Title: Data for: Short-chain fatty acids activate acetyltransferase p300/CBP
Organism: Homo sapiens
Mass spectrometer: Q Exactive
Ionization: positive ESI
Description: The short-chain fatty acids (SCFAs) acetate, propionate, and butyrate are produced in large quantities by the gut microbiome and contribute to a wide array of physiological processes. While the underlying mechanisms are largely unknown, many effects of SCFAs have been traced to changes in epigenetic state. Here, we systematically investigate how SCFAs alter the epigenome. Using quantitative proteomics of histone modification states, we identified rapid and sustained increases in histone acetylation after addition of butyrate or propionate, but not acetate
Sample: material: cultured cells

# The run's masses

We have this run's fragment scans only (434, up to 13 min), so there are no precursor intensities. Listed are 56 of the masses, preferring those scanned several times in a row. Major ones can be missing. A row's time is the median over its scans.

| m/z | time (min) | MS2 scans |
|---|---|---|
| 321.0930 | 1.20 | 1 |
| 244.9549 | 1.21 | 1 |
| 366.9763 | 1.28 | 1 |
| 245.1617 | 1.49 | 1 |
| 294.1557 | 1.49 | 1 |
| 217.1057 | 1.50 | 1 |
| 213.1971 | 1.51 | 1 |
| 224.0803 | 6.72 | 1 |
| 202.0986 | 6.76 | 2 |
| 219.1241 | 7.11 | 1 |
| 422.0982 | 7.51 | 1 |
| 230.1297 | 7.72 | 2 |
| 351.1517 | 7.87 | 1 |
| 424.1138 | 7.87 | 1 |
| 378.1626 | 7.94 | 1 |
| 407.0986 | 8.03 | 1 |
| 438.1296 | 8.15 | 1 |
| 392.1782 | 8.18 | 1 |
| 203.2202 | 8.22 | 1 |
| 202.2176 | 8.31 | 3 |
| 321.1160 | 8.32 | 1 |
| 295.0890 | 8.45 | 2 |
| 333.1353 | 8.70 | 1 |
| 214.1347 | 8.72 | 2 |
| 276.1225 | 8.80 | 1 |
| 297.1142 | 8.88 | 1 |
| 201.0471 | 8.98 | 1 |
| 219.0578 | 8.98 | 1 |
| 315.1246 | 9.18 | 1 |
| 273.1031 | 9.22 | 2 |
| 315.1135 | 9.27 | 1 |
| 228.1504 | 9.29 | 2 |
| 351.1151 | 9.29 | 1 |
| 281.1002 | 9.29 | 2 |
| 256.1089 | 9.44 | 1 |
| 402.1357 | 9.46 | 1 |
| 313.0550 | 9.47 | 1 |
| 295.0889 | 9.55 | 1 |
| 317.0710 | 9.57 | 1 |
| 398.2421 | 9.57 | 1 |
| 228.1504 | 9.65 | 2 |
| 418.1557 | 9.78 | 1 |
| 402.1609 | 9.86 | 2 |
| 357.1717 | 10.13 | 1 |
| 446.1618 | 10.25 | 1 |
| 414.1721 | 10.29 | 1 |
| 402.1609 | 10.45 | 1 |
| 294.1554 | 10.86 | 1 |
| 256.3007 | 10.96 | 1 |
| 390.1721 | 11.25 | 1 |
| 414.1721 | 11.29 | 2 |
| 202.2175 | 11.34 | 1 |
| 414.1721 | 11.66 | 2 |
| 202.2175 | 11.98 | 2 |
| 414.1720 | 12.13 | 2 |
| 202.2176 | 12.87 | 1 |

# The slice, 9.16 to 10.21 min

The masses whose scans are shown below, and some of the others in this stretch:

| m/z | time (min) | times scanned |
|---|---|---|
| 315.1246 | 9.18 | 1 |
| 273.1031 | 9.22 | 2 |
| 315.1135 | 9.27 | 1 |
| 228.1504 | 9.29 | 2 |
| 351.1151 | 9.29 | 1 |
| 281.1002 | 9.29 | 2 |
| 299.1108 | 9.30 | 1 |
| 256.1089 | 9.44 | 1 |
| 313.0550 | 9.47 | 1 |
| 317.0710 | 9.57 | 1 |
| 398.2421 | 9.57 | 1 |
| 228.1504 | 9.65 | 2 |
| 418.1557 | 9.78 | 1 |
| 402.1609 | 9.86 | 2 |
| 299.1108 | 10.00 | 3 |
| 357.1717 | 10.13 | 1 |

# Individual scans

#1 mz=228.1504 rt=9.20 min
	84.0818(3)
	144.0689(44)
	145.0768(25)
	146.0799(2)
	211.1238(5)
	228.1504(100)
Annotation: C14H18N3+; most likely C14H17N3 as [M+H]+. No structure assigned. (p = 0.99).
Peak assignments: 84.0818 = C5H10N+ (C9H8N2 lost); 144.0689 = C9H8N2+•; 145.0768 = C9H9N2+ (C5H9N lost); 211.1238 = C14H15N2+ (NH3 lost); 228.1504 = C14H18N3+ (precursor)

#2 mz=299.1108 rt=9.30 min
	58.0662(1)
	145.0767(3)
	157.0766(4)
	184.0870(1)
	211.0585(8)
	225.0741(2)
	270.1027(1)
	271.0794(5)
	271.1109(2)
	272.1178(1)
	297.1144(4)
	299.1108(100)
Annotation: Triethyl citrate, CCOC(=O)CC(O)(CC(=O)OCC)C(=O)OCC; C12H20O7, [M+Na]+. No standard was run. (p = 0.93).
Chance of each structure for C12H20O7 [M+Na]+: 0.93 Triethyl citrate, CCOC(=O)CC(O)(CC(=O)OCC)C(=O)OCC; 0.07 not listed
Peak assignments: 211.0585 = C8H12NaO5+ (C4H8O2 lost); 225.0741 = C9H14NaO5+ (C3H6O2 lost); 271.0794 = C10H16NaO7+ (C2H4 lost); 299.1108 = C12H20NaO7+ (precursor)

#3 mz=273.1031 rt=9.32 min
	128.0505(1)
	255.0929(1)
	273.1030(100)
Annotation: C18H13N2O+; most likely C18H12N2O as [M+H]+. No structure assigned. (p = 0.98).
Chance of each structure for C18H12N2O [M+H]+: 0.14 C#Cc1ccccc1NC(=O)c1ccc2ccccc2n1 (in silico); 0.86 not listed
Peak assignments: 128.0505 = C9H6N+ (C9H7NO lost); 255.0929 = C18H11N2+ (H2O lost); 273.1030 = C18H13N2O+ (precursor)

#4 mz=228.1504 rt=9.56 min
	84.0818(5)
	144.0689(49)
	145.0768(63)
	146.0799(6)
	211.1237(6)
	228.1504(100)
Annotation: C14H18N3+; most likely C14H17N3 as [M+H]+. No structure assigned. (p = 0.99).
Peak assignments: 84.0818 = C5H10N+ (C9H8N2 lost); 144.0689 = C9H8N2+•; 145.0768 = C9H9N2+ (C5H9N lost); 211.1237 = C14H15N2+ (NH3 lost); 228.1504 = C14H18N3+ (precursor)

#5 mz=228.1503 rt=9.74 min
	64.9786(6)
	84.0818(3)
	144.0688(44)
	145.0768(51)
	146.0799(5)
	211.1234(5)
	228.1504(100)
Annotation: C14H18N3+; most likely C14H17N3 as [M+H]+. No structure assigned. (p = 0.99). Likely class: Quinolines and derivatives.
Peak assignments: 84.0818 = C5H10N+ (C9H8N2 lost); 144.0688 = C9H8N2+•; 145.0768 = C9H9N2+ (C5H9N lost); 211.1234 = C14H15N2+ (NH3 lost); 228.1504 = C14H18N3+ (precursor)

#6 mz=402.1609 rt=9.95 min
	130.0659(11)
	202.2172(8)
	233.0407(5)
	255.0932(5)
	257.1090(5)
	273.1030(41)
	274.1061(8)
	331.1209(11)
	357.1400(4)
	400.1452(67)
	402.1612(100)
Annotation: Formula only (level 4): C17H17F2N9O, [M+H]+.
Peak assignments: 130.0659 = C9H8N+; 255.0932 = C8H9F2N8+ (C9H9NO lost); 357.1400 = C16H15F2N8+ (CH3NO lost); 402.1612 = C17H18F2N9O+ (precursor)

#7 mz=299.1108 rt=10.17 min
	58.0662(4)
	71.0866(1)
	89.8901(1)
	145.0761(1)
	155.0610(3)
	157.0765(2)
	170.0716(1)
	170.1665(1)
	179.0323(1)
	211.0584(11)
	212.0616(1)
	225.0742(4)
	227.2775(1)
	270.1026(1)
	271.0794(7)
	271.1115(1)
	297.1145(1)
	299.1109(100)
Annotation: Triethyl citrate, CCOC(=O)CC(O)(CC(=O)OCC)C(=O)OCC; C12H20O7, [M+Na]+. No standard was run. (p = 0.91).
Chance of each structure for C12H20O7 [M+Na]+: 0.91 Triethyl citrate, CCOC(=O)CC(O)(CC(=O)OCC)C(=O)OCC; 0.09 not listed
Peak assignments: 71.0866 = C5H11+; 179.0323 = C7H8NaO4+ (C5H12O3 lost); 211.0584 = C8H12NaO5+ (C4H8O2 lost); 225.0742 = C9H14NaO5+ (C3H6O2 lost); 271.0794 = C10H16NaO7+ (C2H4 lost); 299.1109 = C12H20NaO7+ (precursor)

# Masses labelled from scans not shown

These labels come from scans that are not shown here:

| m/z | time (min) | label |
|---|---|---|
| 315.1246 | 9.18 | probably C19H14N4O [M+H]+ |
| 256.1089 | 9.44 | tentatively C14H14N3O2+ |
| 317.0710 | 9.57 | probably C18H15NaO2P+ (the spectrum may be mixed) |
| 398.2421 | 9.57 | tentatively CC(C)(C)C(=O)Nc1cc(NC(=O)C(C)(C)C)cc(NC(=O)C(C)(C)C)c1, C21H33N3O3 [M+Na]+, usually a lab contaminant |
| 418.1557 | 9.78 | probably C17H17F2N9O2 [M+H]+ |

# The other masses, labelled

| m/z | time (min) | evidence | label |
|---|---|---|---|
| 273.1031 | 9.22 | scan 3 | probably C18H12N2O [M+H]+ |
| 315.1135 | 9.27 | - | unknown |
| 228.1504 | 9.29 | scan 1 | probably C14H17N3 [M+H]+ |
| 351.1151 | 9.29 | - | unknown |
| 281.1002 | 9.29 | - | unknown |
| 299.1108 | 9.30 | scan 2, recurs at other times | Triethyl citrate, C12H20O7 [M+Na]+, usually a lab contaminant (perhaps background, or a peak's tail) |
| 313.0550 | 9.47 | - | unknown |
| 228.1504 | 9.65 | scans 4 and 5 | probably C14H17N3 [M+H]+ |
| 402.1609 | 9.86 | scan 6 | probably C17H17F2N9O [M+H]+ |
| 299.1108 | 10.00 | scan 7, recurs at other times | Triethyl citrate, C12H20O7 [M+Na]+, usually a lab contaminant (perhaps background, or a peak's tail) |
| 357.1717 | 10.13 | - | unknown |